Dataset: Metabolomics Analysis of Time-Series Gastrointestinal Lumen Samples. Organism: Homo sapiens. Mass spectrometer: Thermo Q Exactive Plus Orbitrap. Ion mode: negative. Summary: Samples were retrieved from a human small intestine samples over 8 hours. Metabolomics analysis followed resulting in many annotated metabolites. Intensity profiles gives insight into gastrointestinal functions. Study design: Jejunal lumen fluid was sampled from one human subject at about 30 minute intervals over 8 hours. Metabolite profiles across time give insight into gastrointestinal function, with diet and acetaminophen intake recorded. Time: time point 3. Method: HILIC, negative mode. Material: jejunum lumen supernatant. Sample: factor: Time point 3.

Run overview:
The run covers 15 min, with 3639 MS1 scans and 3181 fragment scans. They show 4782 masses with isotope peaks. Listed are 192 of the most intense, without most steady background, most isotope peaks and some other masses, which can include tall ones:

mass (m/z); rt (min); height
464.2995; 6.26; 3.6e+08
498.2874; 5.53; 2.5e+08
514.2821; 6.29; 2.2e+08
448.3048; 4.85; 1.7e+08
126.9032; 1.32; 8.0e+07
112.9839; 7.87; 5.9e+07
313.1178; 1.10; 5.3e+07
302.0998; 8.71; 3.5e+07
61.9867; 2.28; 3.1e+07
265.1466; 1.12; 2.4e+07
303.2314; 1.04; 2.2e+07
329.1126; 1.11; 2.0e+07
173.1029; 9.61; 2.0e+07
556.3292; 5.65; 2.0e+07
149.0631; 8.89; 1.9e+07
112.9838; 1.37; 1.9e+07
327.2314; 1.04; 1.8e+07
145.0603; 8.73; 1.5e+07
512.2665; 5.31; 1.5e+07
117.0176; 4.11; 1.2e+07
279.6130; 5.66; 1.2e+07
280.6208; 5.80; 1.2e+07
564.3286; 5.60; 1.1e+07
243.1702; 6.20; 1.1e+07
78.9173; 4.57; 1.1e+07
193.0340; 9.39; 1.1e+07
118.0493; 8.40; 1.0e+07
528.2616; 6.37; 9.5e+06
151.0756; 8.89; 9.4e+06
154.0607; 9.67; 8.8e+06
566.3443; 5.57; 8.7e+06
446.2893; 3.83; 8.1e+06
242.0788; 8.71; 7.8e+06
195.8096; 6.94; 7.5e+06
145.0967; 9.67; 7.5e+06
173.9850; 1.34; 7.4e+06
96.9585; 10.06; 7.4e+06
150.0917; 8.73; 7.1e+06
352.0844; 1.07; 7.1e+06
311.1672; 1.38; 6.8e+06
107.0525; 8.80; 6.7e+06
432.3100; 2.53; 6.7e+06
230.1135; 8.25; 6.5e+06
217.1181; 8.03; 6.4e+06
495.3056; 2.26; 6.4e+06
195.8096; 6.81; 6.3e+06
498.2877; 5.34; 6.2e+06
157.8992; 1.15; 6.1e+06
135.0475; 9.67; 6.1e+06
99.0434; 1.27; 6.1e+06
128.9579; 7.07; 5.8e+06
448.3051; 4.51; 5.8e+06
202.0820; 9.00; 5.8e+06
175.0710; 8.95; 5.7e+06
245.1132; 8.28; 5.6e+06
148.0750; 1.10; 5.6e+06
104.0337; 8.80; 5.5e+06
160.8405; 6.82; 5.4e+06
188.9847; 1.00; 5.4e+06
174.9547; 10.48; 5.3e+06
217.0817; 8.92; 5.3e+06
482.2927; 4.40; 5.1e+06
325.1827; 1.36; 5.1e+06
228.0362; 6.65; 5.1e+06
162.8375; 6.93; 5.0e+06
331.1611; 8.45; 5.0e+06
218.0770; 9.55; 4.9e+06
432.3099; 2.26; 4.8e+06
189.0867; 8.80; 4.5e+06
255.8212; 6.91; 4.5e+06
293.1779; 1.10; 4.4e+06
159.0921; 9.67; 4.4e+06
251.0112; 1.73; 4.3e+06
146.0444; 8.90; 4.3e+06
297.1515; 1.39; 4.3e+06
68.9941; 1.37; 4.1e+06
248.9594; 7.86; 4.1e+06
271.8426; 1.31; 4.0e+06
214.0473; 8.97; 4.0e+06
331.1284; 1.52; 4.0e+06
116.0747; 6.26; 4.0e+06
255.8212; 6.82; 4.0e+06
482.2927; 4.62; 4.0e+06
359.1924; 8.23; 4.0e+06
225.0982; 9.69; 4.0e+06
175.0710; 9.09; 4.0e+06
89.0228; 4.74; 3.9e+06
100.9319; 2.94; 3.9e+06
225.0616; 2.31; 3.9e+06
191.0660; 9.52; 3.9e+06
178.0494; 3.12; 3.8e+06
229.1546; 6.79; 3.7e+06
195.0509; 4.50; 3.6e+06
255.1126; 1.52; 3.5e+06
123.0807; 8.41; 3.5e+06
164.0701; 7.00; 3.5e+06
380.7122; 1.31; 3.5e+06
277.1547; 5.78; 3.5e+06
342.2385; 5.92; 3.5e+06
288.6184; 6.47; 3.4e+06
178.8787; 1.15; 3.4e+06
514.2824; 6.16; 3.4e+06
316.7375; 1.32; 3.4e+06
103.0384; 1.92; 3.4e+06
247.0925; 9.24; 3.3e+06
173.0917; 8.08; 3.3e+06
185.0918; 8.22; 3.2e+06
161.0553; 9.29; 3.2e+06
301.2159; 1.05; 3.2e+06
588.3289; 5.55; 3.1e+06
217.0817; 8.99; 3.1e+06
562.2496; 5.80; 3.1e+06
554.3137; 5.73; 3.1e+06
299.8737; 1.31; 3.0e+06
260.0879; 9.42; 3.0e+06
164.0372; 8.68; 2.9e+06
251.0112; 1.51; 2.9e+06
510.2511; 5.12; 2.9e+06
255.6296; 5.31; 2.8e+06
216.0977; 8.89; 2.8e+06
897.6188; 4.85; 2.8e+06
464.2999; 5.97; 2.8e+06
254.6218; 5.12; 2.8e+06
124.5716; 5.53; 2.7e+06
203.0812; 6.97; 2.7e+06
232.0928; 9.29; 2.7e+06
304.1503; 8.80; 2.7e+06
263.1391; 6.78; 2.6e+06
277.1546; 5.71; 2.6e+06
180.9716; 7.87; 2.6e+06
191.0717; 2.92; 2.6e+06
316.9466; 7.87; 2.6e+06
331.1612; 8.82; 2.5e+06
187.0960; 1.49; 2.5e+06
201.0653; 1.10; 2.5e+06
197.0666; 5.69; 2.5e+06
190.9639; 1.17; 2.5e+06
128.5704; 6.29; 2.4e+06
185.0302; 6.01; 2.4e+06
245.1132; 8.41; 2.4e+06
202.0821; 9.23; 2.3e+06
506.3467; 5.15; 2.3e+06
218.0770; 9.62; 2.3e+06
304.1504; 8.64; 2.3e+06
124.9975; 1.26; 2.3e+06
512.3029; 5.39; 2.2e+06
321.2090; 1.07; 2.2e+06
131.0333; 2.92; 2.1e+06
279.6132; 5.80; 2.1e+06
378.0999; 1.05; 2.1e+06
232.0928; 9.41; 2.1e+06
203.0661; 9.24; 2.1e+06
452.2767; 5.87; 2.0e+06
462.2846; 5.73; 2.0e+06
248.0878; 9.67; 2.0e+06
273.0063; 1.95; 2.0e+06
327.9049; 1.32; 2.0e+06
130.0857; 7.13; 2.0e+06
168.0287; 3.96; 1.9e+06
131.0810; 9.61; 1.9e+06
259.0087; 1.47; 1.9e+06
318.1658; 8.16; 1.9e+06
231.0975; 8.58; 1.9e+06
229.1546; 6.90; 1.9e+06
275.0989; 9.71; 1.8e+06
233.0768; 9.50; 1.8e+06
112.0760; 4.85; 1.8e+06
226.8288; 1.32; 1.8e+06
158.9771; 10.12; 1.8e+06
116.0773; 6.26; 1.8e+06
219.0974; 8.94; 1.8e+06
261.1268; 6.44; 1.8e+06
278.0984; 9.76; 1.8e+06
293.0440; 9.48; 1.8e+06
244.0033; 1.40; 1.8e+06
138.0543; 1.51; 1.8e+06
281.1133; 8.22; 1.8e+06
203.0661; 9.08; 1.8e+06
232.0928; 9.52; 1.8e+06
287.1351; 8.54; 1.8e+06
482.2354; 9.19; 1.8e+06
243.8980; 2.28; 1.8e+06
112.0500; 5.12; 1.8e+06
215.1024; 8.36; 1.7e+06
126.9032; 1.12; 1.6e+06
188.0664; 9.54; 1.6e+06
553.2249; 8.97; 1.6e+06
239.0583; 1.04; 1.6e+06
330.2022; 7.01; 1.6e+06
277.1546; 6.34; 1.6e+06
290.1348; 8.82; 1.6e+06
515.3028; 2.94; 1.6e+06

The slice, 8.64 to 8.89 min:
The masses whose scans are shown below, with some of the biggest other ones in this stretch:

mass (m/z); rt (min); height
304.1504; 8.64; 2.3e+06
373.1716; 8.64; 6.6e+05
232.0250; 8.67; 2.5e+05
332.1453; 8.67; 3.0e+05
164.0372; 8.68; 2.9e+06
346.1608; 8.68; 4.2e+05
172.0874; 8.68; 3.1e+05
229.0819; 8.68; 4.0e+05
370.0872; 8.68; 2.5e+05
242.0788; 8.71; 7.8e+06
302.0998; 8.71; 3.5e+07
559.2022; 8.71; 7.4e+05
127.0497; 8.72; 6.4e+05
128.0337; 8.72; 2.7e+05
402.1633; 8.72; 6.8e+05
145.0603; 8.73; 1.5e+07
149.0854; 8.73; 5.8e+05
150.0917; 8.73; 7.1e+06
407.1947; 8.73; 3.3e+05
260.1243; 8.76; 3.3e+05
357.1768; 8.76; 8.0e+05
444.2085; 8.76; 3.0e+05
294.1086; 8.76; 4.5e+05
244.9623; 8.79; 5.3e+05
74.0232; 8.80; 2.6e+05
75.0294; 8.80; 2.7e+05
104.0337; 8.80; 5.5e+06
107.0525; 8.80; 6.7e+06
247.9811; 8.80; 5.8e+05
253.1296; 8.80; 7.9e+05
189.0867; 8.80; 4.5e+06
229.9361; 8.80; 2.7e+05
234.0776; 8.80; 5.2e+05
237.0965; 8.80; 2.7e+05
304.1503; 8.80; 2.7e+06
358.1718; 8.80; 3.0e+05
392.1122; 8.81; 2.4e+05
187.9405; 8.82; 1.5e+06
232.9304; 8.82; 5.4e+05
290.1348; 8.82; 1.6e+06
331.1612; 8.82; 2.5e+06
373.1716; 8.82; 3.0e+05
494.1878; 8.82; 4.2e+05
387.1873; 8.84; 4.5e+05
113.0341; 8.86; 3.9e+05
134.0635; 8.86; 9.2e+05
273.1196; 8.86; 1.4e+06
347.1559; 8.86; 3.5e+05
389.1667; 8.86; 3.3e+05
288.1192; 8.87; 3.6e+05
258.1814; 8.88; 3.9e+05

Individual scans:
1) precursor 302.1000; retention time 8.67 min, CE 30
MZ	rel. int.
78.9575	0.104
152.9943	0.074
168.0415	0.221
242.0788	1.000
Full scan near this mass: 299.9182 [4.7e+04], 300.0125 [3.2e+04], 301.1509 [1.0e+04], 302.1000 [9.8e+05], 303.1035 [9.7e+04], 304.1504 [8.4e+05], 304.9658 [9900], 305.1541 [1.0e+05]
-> Ion formula C9H21NO8P-; adduct and structure open. (p = 1.00). Likely class: Organic phosphoric acids and derivatives.
Assigned peaks: 242.0788: C7H17NO6P- (loss of C2H4O2) | 168.0415: C4H11NO4P- | 152.9943: C3H6O5P- | 78.9575: O3P-
Candidates, with the chance of each: Glycero-3-phosphocholine, C[N+](C)(C)CCOP(=O)([O-])OCC(O)CO as [M+HCOO]-: 0.28 | CN(C)CCOP(=O)(O)OCC(O)CO as [M+CH3COO]-: 0.09 | beta-glycerylphosphocholine, C[N+](C)(C)CCOP(=O)([O-])OC(CO)CO as [M+HCOO]-: 0.05 | something else: 0.58

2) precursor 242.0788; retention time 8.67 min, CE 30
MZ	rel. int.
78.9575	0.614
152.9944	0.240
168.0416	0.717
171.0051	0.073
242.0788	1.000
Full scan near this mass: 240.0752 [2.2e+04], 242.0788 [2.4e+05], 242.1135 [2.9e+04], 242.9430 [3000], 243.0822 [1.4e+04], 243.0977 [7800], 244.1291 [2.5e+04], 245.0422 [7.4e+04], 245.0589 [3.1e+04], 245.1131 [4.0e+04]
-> Elutes with scan 1, which has this ion among its fragments, so it may be a piece formed before the scan. Going by this scan only: Ion formula C7H17NO6P-; adduct and structure open. (p = 1.00).
Assigned peaks: 242.0788: precursor | 171.0051: C3H8O6P- (loss of C4H9N) | 168.0416: C4H11NO4P- (loss of C3H6O2) | 152.9944: C3H6O5P- (loss of C4H11NO) | 78.9575: O3P-

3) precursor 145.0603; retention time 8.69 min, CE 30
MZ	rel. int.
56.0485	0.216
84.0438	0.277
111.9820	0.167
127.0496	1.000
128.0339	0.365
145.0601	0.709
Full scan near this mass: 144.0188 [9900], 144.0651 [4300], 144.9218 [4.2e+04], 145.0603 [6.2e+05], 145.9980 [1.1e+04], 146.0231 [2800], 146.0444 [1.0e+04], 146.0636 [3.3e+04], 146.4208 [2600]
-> Ion C5H9N2O3-, likely [M-H]- of C5H10N2O3; structure open. (p = 0.89). Likely class: Carboxylic acids and derivatives.
Assigned peaks: 145.0601: precursor | 128.0339: C5H6NO3- (loss of NH3) | 127.0496: C5H7N2O2- (loss of H2O) | 84.0438: C4H6NO- (loss of CH3NO2)
Candidates for C5H10N2O3 [M-H]-, with the chance of each: Glutamine, NC(=O)CCC(N)C(=O)O: 0.25 | Ala-gly, CC(N)C(=O)NCC(=O)O: 0.08 | something else: 0.67

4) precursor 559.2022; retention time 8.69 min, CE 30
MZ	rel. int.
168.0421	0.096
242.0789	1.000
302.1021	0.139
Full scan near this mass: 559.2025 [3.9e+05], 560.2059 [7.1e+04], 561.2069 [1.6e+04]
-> Formula candidates: C26H31N4O10-, score 0.10. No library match.

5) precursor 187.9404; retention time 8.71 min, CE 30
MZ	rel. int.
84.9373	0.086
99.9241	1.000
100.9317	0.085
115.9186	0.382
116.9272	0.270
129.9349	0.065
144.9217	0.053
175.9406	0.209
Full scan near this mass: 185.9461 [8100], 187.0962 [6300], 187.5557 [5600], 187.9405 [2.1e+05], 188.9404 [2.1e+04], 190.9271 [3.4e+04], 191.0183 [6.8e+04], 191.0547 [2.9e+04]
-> Reads as inorganic or metal-containing ion. (p = 0.80)

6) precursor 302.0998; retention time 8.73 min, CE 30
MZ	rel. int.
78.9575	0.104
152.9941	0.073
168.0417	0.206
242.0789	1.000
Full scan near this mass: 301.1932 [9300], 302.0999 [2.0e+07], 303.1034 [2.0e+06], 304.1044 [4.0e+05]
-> Ion formula C9H21NO8P-; adduct and structure open. (p = 1.00). Likely class: Organic phosphoric acids and derivatives.
Assigned peaks: 242.0789: C7H17NO6P- (loss of C2H4O2) | 168.0417: C4H11NO4P- | 152.9941: C3H6O5P- | 78.9575: O3P-
Candidates, with the chance of each: Glycero-3-phosphocholine, C[N+](C)(C)CCOP(=O)([O-])OCC(O)CO as [M+HCOO]-: 0.28 | CN(C)CCOP(=O)(O)OCC(O)CO as [M+CH3COO]-: 0.09 | beta-glycerylphosphocholine, C[N+](C)(C)CCOP(=O)([O-])OC(CO)CO as [M+HCOO]-: 0.05 | something else: 0.58

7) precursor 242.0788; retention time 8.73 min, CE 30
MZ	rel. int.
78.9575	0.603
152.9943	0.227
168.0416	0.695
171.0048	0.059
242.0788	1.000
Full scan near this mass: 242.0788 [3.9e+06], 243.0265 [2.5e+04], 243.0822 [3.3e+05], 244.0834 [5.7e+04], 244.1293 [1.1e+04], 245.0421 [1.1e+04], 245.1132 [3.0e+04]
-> Appears at about the same time as scan 1, whose fragments include this mass, so it may be a piece formed before the scan. From this scan alone: Ion formula C7H17NO6P-; adduct and structure open. (p = 1.00).
Assigned peaks: 242.0788: precursor | 171.0048: C3H8O6P- (loss of C4H9N) | 168.0416: C4H11NO4P- (loss of C3H6O2) | 152.9943: C3H6O5P- (loss of C4H11NO) | 78.9575: O3P-

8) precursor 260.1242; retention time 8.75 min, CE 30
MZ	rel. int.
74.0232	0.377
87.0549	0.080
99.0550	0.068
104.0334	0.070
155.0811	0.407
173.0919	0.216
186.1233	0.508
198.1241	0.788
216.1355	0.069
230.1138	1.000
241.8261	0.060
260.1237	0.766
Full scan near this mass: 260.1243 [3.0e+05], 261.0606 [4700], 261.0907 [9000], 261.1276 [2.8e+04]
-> Ion formula probably C10H18N3O5-. Another ion of the same compound would help confirm this. (p = 0.79).
Assigned peaks: 260.1237: precursor | 230.1138: C9H16N3O4- (loss of CH2O) | 198.1241: C9H16N3O2- (loss of CH2O3) | 186.1233: C8H16N3O2- (loss of C2H2O3) | 173.0919: C7H13N2O3- (loss of C3H5NO2) | 155.0811: C7H11N2O2- | 104.0334: C3H6NO3- | 99.0550: C4H7N2O- | 87.0549: C3H7N2O- | 74.0232: C2H4NO2-

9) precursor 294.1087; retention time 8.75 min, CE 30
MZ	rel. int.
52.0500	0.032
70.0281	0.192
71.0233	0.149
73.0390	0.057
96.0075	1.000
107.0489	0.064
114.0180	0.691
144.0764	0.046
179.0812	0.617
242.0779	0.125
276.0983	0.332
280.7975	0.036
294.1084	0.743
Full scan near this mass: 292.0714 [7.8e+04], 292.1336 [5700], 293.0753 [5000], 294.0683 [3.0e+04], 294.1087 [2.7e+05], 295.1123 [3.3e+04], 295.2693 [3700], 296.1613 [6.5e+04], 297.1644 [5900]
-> Ion formula C13H16N3O5-; adduct and structure open. (p = 1.00). Likely class: Carboxylic acids and derivatives.
Assigned peaks: 294.1084: precursor | 179.0812: C9H11N2O2- | 144.0764: C5H10N3O2- | 114.0180: C4H4NO3- | 107.0489: C7H7O- | 96.0075: C4H2NO2- | 73.0390: C2H5N2O- | 71.0233: C2H3N2O- | 70.0281: C3H4NO-

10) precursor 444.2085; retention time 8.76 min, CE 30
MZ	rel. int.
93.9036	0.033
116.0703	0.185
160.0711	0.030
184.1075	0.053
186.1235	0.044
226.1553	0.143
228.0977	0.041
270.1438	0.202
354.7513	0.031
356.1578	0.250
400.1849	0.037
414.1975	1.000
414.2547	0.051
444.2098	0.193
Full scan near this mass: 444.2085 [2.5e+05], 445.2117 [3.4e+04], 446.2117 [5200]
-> Losses from the precursor: CH2O to 414.1975. Formula: undetermined. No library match.

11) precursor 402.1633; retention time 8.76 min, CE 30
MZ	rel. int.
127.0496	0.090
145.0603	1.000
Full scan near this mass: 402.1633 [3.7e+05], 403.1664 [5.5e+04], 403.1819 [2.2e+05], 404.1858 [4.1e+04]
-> Formula candidates: C20H24N3O6-, score 0.10. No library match.

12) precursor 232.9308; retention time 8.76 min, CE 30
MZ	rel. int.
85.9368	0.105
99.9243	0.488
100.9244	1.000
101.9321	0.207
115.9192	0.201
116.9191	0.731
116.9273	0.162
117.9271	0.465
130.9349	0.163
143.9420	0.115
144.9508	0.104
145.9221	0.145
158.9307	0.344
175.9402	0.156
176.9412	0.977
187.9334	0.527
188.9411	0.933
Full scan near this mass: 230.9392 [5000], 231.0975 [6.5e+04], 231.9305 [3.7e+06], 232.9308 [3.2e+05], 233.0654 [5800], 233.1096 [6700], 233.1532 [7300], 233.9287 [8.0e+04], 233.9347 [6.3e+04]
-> Reads as inorganic or metal-containing ion. (p = 0.80)

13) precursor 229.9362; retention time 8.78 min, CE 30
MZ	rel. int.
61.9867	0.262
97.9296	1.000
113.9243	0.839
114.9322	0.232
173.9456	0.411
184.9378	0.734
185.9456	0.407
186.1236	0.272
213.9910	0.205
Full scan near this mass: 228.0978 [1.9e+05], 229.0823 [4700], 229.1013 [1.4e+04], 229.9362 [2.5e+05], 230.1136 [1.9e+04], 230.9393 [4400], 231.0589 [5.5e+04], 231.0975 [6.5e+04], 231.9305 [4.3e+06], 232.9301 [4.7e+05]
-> Reads as inorganic or metal-containing ion. (p = 0.80)

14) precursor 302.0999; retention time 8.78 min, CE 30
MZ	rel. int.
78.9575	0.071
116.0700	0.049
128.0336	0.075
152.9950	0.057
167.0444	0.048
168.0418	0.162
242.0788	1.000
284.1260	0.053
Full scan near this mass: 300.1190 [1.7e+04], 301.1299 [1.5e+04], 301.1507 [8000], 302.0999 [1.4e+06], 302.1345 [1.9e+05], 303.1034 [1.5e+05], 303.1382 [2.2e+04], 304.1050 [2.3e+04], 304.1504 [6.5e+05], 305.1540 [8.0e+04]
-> [M+HCOO]- of Glycero-3-phosphocholine (C8H20NO6P); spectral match. C[N+](C)(C)CCOP(=O)([O-])OCC(O)CO. Compound class: Lipids and lipid-like molecules / Glycerophospholipids.
Assigned peaks: 242.0788: C7H17NO6P- (*[N+](C)(C)CCOP(=O)([O-])OCC(O)CO) | 168.0418: C4H11NO4P- | 152.9950: C3H6O5P- glycerophosphate minus water | 78.9575: O3P- metaphosphate

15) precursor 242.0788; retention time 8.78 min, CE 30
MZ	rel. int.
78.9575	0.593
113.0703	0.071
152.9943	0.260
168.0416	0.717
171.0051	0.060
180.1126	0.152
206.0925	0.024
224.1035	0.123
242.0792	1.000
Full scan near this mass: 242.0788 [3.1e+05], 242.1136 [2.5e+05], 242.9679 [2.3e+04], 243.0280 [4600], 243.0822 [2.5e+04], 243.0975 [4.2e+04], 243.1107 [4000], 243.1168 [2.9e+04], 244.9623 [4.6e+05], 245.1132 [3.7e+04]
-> Elutes with scan 14, which has this ion among its fragments, so it may be a piece formed before the scan. Without that clue: Ion formula C7H17NO6P-; adduct and structure open. (p = 1.00).
Assigned peaks: 242.0792: precursor | 171.0051: C3H8O6P- (loss of C4H9N) | 168.0416: C4H11NO4P- (loss of C3H6O2) | 152.9943: C3H6O5P- (loss of C4H11NO) | 78.9575: O3P-

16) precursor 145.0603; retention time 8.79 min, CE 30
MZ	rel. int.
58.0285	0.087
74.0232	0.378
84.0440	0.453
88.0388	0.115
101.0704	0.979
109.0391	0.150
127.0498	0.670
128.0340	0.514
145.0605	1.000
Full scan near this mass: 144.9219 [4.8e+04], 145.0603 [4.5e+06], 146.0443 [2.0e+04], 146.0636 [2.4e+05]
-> Glutamine, C5H10N2O3, [M-H]-, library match (level 2). SMILES NC(=O)CCC(N)C(=O)O.
Assigned peaks: 145.0605: precursor | 128.0340: C5H6NO3- (loss of NH3) | 127.0498: C5H7N2O2- (loss of H2O) | 109.0391: C5H5N2O- (loss of 2 H2O) | 101.0704: C4H9N2O- (loss of CO2) | 84.0440: C4H6NO- (loss of CH3NO2) | 74.0232: C2H4NO2- glycinate

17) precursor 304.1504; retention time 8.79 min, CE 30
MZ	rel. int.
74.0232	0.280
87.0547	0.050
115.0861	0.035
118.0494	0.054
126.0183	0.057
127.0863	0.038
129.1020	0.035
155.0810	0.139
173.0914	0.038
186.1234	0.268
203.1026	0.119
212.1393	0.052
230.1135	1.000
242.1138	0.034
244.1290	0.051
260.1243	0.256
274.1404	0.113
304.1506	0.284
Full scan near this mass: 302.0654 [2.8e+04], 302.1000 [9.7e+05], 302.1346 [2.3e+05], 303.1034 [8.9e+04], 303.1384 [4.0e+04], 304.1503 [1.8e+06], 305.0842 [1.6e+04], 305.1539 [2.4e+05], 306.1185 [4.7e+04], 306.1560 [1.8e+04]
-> Ion formula C12H22N3O6-; adduct and structure open. (p = 1.00).
Assigned peaks: 304.1506: precursor | 212.1393: C10H18N3O2- (loss of C2H4O4) | 203.1026: C8H15N2O4- | 186.1234: C8H16N3O2- | 155.0810: C7H11N2O2- | 126.0183: C5H4NO3- | 118.0494: C4H8NO3- | 87.0547: C3H7N2O- | 74.0232: C2H4NO2-

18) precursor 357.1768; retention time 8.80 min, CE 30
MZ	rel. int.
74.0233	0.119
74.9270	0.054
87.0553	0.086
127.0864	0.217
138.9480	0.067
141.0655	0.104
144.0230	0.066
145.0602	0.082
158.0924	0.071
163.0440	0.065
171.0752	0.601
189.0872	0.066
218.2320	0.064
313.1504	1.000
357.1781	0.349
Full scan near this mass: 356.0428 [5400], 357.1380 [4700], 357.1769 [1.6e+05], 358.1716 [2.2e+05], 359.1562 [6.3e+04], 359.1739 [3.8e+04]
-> Ion C15H25N4O6-, likely [M-H]- of C15H26N4O6; structure open. (p = 0.96).
Assigned peaks: 357.1781: precursor | 189.0872: C7H13N2O4- | 171.0752: C7H11N2O3- | 158.0924: C6H12N3O2- | 145.0602: C5H9N2O3- | 141.0655: C6H9N2O2- | 127.0864: C6H11N2O- | 87.0553: C3H7N2O- | 74.0233: C2H4NO2-

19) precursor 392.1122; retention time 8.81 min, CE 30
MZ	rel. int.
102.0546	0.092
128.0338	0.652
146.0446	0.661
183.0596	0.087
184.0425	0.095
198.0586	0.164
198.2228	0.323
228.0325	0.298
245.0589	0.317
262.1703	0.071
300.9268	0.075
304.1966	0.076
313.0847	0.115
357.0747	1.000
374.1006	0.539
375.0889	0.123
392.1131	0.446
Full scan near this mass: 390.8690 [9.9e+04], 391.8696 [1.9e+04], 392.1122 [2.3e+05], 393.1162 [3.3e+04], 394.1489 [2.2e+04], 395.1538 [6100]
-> Losses from the precursor: H2O to 374.1006, H2O + NH3 to 357.0747. Formula candidates: C14H22N3O8S-, score 0.62. The first would be C14H23N3O8S as [M-H]-. Under C14H22N3O8S-: fragments: 374.1006 C14H20N3O7S-, 357.0747 C14H17N2O7S-, 313.0847 C13H17N2O5S-, 245.0589 C9H13N2O4S-, 228.0325 C9H10NO4S-, 184.0425 C8H10NO2S-, 183.0596 C4H11N2O6-, 146.0446 C5H8NO4-, 128.0338 C5H6NO3-, 102.0546 C4H8NO2-. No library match.

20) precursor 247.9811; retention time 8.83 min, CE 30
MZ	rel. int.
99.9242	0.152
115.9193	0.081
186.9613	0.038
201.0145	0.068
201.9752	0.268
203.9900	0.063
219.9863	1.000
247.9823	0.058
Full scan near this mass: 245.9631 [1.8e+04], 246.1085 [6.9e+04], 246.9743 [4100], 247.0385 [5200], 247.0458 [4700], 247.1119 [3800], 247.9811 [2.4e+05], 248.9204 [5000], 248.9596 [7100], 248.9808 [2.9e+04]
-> Likely iron adduct ion: FeCH10N3O8-. (p = 0.60)

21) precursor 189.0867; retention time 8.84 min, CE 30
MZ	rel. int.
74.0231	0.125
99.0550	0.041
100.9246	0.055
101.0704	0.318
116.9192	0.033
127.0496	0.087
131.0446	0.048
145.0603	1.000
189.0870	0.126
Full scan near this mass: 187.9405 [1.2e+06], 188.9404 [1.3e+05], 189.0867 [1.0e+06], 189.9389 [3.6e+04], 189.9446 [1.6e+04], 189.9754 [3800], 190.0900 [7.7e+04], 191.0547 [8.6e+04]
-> [M-H]- of C7H14N2O4; a weak lead is alanyl-threonine, CC(N)C(=O)NC(C(=O)O)C(C)O or something close to it. (p = 0.68). Likely class: Carboxylic acids and derivatives.
Assigned peaks: 189.0870: precursor | 145.0603: C5H9N2O3- (loss of C2H4O) | 131.0446: C4H7N2O3- (loss of C3H6O) | 127.0496: C5H7N2O2- (loss of C2H6O2) | 101.0704: C4H9N2O- (loss of C3H4O3) | 99.0550: C4H7N2O- (loss of C3H6O3) | 74.0231: C2H4NO2-

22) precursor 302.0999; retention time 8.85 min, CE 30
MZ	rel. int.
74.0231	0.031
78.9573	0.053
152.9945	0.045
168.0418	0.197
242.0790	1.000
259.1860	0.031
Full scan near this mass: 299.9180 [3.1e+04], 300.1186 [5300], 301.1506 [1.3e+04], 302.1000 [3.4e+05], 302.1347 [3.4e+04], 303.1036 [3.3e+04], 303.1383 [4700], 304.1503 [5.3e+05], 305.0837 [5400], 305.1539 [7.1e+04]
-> Likely Glycero-3-phosphocholine, C[N+](C)(C)CCOP(=O)([O-])OCC(O)CO (C8H20NO6P, [M+HCOO]-). (p = 0.74).
Assigned peaks: 242.0790: C7H17NO6P- (*[N+](C)(C)CCOP(=O)([O-])OCC(O)CO) | 168.0418: C4H11NO4P- | 152.9945: C3H6O5P- glycerophosphate minus water | 78.9573: O3P- metaphosphate
Candidates for C8H20NO6P [M+HCOO]-, with the chance of each: Glycero-3-phosphocholine, C[N+](C)(C)CCOP(=O)([O-])OCC(O)CO: 0.74 | something else: 0.26

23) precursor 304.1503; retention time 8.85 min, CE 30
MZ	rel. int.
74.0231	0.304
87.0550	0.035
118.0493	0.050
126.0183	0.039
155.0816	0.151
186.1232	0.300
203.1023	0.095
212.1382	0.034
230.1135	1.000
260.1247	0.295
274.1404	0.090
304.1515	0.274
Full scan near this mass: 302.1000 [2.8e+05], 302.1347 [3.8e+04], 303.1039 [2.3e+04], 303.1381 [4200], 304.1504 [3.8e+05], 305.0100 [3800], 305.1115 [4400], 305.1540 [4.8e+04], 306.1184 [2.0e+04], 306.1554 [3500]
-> Ion formula C12H22N3O6-; adduct and structure open. (p = 1.00).
Assigned peaks: 304.1515: precursor | 203.1023: C8H15N2O4- | 186.1232: C8H16N3O2- | 155.0816: C7H11N2O2- | 118.0493: C4H8NO3- | 74.0231: C2H4NO2-

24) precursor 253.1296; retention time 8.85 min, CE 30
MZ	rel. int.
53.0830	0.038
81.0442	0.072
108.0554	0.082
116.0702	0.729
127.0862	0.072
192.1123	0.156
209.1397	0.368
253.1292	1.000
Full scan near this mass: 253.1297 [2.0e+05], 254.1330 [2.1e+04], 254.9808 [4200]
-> [M-H]- of C11H18N4O3; a weak lead is histidyl-dl-valine, CC(C)C(NC(=O)C(N)Cc1cnc[nH]1)C(=O)O or something close to it. (p = 0.66).
Assigned peaks: 253.1292: precursor | 209.1397: C10H17N4O- (loss of CO2) | 192.1123: C10H14N3O- (loss of CH3NO2) | 127.0862: C6H11N2O- | 116.0702: C5H10NO2- | 108.0554: C5H6N3- | 81.0442: C4H5N2-
Candidates for C11H18N4O3 [M-H]-, with the chance of each: histidyl-dl-valine, CC(C)C(NC(=O)C(N)Cc1cnc[nH]1)C(=O)O: 0.26 | something else: 0.74

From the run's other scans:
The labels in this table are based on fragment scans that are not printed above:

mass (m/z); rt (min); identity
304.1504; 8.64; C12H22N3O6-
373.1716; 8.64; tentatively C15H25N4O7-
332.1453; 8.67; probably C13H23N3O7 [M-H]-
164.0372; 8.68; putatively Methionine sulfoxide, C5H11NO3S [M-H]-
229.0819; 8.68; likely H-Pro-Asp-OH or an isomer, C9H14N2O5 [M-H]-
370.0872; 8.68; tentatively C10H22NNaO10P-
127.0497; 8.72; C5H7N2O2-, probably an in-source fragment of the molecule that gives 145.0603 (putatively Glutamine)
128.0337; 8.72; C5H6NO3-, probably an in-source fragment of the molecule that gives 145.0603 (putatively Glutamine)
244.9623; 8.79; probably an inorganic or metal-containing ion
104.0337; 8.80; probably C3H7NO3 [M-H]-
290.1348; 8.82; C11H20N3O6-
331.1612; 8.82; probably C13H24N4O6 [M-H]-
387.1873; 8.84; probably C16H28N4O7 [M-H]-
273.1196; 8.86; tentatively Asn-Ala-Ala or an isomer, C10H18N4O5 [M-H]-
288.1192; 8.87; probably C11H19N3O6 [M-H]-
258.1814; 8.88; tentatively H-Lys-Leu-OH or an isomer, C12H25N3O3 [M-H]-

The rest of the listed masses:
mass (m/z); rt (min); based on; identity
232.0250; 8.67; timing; probably [M-H+HCOONa]- of the molecule that gives 164.0372 (putatively Methionine sulfoxide)
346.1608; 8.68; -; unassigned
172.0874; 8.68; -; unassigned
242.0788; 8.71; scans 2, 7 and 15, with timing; C7H17NO6P-, probably an in-source fragment of the molecule that gives 302.0998 (putatively Glycero-3-phosphocholine)
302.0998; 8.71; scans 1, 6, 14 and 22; putatively Glycero-3-phosphocholine, C8H20NO6P [M+HCOO]-
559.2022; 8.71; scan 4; unassigned
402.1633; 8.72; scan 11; unassigned
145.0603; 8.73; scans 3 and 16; putatively Glutamine, C5H10N2O3 [M-H]-
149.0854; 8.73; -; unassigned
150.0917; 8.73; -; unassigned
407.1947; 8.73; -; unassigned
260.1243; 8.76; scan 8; tentatively C10H18N3O5-
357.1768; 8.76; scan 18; probably C15H26N4O6 [M-H]-
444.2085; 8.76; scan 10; unassigned
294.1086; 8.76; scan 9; C13H16N3O5-
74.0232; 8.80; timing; probably an in-source fragment of the molecule that gives 189.0867 (tentatively alanyl-threonine or an isomer)
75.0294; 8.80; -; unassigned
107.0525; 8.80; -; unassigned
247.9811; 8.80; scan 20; probably an iron adduct ion
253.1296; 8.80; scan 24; tentatively histidyl-dl-valine or an isomer, C11H18N4O3 [M-H]-
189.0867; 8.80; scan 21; tentatively alanyl-threonine or an isomer, C7H14N2O4 [M-H]-
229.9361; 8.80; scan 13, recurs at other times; probably an inorganic or metal-containing ion (perhaps background, or a peak's tail)
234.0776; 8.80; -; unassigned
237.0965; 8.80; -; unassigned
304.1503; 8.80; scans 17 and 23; C12H22N3O6-
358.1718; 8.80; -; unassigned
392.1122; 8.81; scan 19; unassigned
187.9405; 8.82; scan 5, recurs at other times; probably an inorganic or metal-containing ion (perhaps background, or a peak's tail)
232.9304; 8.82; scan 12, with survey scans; probably an isotope peak of 231.9305
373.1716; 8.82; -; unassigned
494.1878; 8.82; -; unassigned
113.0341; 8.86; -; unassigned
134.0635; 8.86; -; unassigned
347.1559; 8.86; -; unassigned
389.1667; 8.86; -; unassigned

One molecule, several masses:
- At 8.68 min, 2 masses probably come from one molecule, putatively Methionine sulfoxide (C5H11NO3S): 164.0372 [M-H]- and 232.0250 [M-H+HCOONa]-.
- At 8.71 min, 2 masses probably come from one molecule, putatively Glycero-3-phosphocholine (C8H20NO6P): 302.0998 [M+HCOO]- and 242.0788 fragment.
- At 8.73 min, 3 masses probably come from one molecule, putatively Glutamine (C5H10N2O3): 145.0603 [M-H]-, 127.0497 fragment and 128.0337 fragment.
- At 8.80 min, 2 masses probably come from one molecule, tentatively alanyl-threonine or an isomer (C7H14N2O4): 189.0867 [M-H]- and 74.0232 fragment.